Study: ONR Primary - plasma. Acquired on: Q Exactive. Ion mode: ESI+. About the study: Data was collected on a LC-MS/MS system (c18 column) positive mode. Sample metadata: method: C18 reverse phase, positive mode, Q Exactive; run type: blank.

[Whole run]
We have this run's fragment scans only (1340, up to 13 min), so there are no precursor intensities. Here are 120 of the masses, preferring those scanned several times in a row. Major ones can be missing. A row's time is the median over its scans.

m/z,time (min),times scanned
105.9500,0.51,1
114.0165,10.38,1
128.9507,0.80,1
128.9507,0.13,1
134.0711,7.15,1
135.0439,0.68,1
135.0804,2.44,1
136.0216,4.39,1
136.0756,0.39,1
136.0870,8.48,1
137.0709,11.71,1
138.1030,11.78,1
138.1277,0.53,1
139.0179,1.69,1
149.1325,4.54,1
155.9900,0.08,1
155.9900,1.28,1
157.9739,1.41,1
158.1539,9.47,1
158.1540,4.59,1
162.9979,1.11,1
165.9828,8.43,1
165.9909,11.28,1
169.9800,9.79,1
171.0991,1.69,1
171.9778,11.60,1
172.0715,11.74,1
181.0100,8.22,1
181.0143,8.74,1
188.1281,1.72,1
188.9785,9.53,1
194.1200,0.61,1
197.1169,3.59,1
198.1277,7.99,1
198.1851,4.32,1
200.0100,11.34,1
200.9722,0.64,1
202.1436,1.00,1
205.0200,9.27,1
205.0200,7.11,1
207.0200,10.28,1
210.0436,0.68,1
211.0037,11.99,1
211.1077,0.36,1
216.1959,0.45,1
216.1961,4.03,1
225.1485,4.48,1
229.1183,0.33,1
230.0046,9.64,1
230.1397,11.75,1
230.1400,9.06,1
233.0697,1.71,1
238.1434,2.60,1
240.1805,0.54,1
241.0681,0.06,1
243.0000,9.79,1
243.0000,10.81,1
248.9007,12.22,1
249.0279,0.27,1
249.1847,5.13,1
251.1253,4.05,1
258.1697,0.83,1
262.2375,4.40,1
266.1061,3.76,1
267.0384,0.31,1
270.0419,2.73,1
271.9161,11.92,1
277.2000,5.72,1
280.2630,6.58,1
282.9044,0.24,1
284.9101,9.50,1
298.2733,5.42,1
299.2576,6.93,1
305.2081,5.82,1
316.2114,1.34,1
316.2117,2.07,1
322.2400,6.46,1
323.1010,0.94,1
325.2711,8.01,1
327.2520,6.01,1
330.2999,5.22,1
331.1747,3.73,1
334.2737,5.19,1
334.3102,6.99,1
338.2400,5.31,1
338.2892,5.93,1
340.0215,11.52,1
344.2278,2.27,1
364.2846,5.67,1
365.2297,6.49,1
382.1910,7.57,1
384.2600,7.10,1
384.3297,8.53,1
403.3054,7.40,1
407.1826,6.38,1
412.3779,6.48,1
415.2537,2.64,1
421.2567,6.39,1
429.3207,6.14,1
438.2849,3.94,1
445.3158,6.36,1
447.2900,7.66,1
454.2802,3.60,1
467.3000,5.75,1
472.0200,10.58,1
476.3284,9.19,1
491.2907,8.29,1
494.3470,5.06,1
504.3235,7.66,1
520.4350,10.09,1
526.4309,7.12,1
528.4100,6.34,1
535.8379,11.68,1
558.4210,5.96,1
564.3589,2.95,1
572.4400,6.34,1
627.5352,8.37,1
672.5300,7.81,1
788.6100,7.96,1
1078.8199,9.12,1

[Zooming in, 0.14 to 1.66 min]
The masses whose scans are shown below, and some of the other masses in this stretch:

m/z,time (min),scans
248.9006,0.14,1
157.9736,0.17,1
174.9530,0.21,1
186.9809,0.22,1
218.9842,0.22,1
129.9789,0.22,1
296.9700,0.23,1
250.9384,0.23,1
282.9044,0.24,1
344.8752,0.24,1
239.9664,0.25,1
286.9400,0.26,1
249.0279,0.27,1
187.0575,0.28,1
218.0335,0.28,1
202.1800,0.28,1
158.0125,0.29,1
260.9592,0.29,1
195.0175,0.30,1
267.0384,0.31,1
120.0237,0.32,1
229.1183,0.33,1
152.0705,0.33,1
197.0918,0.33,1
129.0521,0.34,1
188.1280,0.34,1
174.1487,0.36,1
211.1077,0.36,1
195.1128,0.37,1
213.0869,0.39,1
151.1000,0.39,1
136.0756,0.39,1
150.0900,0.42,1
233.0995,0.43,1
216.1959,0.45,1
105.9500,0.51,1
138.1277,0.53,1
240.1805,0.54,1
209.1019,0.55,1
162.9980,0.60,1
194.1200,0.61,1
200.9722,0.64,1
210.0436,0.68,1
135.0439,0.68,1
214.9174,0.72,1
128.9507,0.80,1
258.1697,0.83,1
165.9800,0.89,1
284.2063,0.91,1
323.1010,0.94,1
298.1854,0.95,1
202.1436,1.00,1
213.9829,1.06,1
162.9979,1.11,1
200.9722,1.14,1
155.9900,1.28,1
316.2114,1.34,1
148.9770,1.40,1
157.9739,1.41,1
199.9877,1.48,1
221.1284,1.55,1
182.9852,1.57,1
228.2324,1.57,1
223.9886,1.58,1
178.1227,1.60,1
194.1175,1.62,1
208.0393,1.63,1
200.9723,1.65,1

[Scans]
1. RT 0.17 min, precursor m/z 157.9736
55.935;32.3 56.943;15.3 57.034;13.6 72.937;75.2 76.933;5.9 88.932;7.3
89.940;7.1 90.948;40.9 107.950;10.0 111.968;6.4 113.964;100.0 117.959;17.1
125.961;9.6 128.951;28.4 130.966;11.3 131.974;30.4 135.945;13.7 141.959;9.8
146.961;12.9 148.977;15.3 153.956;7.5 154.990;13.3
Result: Reads as inorganic or metal-containing ion. Estimated probability 0.80.

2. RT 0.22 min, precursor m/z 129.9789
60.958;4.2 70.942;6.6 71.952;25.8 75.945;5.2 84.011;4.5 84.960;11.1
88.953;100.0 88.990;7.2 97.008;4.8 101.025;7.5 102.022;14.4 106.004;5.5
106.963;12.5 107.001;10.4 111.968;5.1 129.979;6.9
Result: Likely nickel adduct ion: NiC3H6NO+. Estimated probability 0.81.

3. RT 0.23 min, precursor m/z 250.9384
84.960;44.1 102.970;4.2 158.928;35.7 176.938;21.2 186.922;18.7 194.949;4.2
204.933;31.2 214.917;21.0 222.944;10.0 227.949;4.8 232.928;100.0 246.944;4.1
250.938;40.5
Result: Reads as inorganic or metal-containing ion. Estimated probability 0.80.

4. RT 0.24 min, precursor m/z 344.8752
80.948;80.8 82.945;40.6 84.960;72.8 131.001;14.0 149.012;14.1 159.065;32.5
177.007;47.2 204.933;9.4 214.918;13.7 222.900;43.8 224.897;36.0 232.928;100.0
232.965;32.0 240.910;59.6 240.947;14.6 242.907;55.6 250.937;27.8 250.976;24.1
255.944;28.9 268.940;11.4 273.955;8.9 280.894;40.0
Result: Reads as inorganic or metal-containing ion. Estimated probability 0.65.

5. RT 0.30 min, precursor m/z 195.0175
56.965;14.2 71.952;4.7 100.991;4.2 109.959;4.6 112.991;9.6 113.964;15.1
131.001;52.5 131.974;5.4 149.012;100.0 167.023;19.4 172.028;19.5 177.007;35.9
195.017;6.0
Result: Reads as metal adduct ion. Estimated probability 0.89.

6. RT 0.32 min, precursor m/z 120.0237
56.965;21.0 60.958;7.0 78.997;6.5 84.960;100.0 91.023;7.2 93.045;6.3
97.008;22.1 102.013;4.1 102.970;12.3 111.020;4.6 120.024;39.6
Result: Reads as inorganic or metal-containing ion. Estimated probability 0.80.

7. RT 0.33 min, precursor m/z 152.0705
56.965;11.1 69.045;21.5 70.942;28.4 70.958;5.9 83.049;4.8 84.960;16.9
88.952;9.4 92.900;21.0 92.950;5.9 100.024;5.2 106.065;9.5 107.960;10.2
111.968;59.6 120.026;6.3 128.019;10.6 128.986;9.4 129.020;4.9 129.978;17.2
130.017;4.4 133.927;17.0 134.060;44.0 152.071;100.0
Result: The ion is C8H10NO2+. Much of the strong signal is not assigned to this ion.

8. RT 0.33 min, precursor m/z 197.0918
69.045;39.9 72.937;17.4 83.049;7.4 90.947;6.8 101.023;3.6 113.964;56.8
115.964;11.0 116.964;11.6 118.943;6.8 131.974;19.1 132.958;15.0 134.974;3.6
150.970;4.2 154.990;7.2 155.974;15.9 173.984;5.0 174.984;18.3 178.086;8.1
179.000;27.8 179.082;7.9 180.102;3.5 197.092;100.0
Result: Tentative composition C9H13N2O3+. Possibly formed in the source. Much of the strong signal is not assigned to this ion.

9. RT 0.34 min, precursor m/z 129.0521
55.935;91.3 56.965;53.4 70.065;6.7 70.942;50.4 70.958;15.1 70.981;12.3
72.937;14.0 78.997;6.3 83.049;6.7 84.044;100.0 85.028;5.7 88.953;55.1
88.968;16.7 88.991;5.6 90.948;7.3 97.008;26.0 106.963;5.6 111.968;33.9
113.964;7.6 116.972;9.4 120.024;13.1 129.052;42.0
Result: Tentative composition C4H10NaO3+. This spectrum alone may not be enough to confirm it. Much of the strong signal is not assigned to this ion.

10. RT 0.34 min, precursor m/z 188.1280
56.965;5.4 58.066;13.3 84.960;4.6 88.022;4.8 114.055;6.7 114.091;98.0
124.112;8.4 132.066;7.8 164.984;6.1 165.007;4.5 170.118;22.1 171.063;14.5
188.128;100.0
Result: Ion C9H18NO3+, likely [M+H]+ of C9H17NO3; structure open. Estimated probability 0.82.
Peak assignments:
- 58.066: C3H8N+
- 114.055: C5H8NO2+ (loss of C4H10O)
- 114.091: C6H12NO+ (loss of C3H6O2)
- 124.112: C8H14N+ (loss of CH2O2 + H2O)
- 132.066: C5H10NO3+ (loss of C4H8)
- 170.118: C9H16NO2+ (loss of H2O)
- 188.128: C9H18NO3+ (precursor)

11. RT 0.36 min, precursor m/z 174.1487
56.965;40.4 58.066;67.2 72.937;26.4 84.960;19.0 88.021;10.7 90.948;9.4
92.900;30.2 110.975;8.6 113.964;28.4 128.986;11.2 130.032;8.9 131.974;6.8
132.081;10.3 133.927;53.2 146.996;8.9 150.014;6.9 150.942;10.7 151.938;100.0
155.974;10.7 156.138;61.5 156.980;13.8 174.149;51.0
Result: The ion is C9H20NO2+. Much of the strong signal is not assigned to this ion.

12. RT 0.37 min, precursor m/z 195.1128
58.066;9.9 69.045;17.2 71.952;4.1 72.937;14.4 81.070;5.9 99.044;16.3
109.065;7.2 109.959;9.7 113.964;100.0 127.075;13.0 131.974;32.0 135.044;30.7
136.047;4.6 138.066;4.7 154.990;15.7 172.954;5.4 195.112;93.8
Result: Tentative composition C10H15N2O2+.

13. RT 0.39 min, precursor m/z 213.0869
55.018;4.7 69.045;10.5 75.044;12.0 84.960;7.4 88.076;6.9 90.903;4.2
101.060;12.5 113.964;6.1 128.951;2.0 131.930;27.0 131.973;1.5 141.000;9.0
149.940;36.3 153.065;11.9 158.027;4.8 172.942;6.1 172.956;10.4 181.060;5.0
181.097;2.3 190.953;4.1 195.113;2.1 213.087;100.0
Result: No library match. Formula: undetermined. Mass differences fit CH4O to 181.060, C2H4O2 to 153.065. Low-mass fragments fit 101.060 C5H9O2+, 88.076 C4H10NO+, 75.044 C3H7O2+, 69.045 C3H5N2+, 55.018 C3H3O+.

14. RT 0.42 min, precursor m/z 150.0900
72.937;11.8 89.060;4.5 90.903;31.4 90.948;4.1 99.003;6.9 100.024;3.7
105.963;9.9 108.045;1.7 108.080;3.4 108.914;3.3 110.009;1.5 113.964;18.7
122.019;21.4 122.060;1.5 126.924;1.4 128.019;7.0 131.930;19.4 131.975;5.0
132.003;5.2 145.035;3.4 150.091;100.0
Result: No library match. Formula: undetermined. Mass differences fit C2H2O to 108.080. Low-mass fragments fit 108.080 C7H10N+, 108.045 C6H6NO+, 89.060 C4H9O2+.

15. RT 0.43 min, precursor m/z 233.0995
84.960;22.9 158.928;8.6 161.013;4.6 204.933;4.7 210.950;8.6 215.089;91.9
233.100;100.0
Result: Tentative composition C8H18NaO6+. Estimated probability 0.78.
Peak assignments:
- 215.089: C8H16NaO5+ (loss of H2O)
- 233.100: C8H18NaO6+ (precursor)

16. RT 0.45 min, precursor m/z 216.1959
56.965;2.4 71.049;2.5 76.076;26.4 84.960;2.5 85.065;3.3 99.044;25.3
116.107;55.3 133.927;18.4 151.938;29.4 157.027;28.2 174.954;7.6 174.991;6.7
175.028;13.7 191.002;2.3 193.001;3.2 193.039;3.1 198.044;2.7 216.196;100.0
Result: Ion C12H26NO2+, likely [M+H]+ of C12H25NO2; structure open. Estimated probability 0.79.
Ranked candidates for C12H25NO2 [M+H]+:
- 1-(2-hydroxypropyl)-2,2,6,6-tetramethylpiperidin-4-ol, CC(O)CN1C(C)(C)CC(O)CC1(C)C 0.39
- 1-(3-hydroxypropyl)-2,2,6,6-tetramethylpiperidin-4-ol, CC1(C)CC(O)CC(C)(C)N1CCCO (in silico) 0.05
- not listed 0.56
Peak assignments:
- 71.049: C4H7O+
- 76.076: C3H10NO+
- 85.065: C5H9O+
- 99.044: C5H7O2+
- 116.107: C6H14NO+
- 216.196: C12H26NO2+ (precursor)

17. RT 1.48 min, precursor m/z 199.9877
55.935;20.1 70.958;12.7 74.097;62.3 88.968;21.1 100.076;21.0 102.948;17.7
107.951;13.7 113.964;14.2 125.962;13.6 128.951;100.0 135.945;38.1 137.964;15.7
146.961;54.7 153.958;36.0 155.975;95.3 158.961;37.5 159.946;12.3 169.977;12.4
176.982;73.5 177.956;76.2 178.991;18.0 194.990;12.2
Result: Reads as inorganic or metal-containing ion. Estimated probability 0.80.

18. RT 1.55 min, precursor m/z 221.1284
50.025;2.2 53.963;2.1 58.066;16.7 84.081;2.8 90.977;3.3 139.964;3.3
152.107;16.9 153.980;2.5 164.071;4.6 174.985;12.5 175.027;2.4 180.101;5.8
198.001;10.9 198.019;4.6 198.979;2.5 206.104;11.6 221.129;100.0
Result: Tentative composition C12H17N2O2+. Estimated probability 0.72.
Peak assignments:
- 58.066: C3H8N+
- 84.081: C5H10N+
- 152.107: C9H14NO+ (loss of C3H3NO)
- 164.071: C9H10NO2+ (loss of C3H7N)
- 180.101: C10H14NO2+ (loss of C2H3N)
- 206.104: C11H14N2O2+•
- 221.129: C12H17N2O2+ (precursor)

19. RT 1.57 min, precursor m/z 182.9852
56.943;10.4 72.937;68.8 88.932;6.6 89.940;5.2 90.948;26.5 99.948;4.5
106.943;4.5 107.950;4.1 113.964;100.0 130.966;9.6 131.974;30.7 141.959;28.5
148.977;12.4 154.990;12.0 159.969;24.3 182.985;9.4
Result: Reads as inorganic or metal-containing ion. Estimated probability 0.80.

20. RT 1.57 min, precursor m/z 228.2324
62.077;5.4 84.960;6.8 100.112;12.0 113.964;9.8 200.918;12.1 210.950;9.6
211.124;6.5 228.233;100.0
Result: The ion is C14H30NO+. A better scan would help confirm this.

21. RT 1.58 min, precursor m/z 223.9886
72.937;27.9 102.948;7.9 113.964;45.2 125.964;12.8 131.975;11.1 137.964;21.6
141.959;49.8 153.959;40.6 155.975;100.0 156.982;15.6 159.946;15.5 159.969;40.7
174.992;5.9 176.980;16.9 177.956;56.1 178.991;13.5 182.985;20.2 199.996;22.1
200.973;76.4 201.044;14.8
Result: Reads as inorganic or metal-containing ion. Estimated probability 0.80.

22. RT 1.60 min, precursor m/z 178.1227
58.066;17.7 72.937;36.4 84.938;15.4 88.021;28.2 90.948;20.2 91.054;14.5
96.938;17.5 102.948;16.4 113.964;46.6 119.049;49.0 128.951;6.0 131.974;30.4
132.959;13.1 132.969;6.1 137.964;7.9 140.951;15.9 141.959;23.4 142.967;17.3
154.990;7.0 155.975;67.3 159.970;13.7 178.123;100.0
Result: The ion is C11H16NO+. Much of the strong signal is not assigned to this ion.

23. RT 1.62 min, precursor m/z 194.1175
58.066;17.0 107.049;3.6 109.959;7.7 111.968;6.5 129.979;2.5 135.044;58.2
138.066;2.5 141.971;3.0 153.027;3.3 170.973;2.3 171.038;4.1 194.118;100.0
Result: Ion C11H16NO2+, likely [M+H]+ of C11H15NO2; structure open. A better scan would help confirm this. Estimated probability 0.84.
Peak assignments:
- 58.066: C3H8N+
- 107.049: C7H7O+ (loss of C4H9NO)
- 135.044: C8H7O2+ (loss of C3H9N)
- 194.118: C11H16NO2+ (precursor)

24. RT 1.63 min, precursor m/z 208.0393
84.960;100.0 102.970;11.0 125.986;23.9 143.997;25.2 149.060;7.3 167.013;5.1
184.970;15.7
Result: Likely calcium adduct ion: CaC7H10N3O2+. Estimated probability 0.66.

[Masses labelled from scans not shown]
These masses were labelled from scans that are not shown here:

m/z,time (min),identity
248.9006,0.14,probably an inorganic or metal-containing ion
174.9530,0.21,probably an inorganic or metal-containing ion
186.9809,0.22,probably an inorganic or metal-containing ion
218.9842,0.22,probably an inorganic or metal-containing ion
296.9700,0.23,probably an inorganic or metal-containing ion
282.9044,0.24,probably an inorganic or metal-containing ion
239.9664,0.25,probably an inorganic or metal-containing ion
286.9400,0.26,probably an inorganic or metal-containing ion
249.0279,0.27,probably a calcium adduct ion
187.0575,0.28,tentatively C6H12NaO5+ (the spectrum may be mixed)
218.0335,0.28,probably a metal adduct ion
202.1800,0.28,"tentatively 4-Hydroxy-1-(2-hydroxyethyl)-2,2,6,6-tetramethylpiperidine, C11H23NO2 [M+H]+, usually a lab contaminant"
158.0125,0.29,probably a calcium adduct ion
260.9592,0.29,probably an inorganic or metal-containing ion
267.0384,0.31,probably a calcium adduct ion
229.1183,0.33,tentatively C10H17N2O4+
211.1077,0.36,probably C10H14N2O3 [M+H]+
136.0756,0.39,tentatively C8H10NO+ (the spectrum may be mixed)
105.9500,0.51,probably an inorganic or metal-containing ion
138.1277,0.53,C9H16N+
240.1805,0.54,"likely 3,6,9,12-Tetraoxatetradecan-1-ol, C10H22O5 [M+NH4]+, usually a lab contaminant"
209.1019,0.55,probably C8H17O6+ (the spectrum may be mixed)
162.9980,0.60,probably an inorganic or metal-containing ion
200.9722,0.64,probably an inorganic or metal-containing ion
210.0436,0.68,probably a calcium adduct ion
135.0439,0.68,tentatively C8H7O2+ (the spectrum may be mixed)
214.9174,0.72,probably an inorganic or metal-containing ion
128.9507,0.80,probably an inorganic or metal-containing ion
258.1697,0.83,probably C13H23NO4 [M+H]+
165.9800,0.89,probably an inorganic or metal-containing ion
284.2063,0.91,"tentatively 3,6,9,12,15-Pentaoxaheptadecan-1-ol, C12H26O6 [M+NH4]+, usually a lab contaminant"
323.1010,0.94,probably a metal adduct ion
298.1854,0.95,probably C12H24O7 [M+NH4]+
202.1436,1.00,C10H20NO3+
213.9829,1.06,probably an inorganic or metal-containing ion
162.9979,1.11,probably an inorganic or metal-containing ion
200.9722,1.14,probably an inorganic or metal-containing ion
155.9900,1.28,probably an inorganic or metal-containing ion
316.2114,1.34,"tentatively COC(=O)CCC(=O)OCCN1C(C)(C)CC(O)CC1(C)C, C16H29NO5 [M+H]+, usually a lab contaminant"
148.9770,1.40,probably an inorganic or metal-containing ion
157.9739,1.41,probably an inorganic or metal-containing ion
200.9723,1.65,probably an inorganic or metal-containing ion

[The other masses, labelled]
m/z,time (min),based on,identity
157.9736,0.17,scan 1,probably an inorganic or metal-containing ion
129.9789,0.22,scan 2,probably a nickel adduct ion
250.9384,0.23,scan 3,probably an inorganic or metal-containing ion
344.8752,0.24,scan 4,probably an inorganic or metal-containing ion
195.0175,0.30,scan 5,probably a metal adduct ion
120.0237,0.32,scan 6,probably an inorganic or metal-containing ion
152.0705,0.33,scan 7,probably C8H10NO2+ (the spectrum may be mixed)
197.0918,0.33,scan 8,tentatively C9H13N2O3+ (the spectrum may be mixed)
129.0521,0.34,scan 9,tentatively C4H10NaO3+ (the spectrum may be mixed)
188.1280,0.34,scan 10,probably C9H17NO3 [M+H]+
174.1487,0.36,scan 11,probably C9H20NO2+ (the spectrum may be mixed)
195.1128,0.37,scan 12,tentatively C10H15N2O2+
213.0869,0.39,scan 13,unknown
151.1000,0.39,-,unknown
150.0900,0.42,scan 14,unknown
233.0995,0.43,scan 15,tentatively C8H18NaO6+
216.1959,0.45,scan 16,probably C12H25NO2 [M+H]+
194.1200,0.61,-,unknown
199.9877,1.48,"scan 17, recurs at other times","probably an inorganic or metal-containing ion (perhaps background, or a peak's tail)"
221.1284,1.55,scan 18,tentatively C12H17N2O2+
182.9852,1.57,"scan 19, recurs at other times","probably an inorganic or metal-containing ion (perhaps background, or a peak's tail)"
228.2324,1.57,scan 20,probably C14H30NO+
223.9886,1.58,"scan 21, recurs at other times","probably an inorganic or metal-containing ion (perhaps background, or a peak's tail)"
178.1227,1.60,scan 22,probably C11H16NO+ (the spectrum may be mixed)
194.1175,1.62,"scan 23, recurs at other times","probably C11H15NO2 [M+H]+ (perhaps background, or a peak's tail)"
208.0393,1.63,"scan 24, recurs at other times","probably a calcium adduct ion (perhaps background, or a peak's tail)"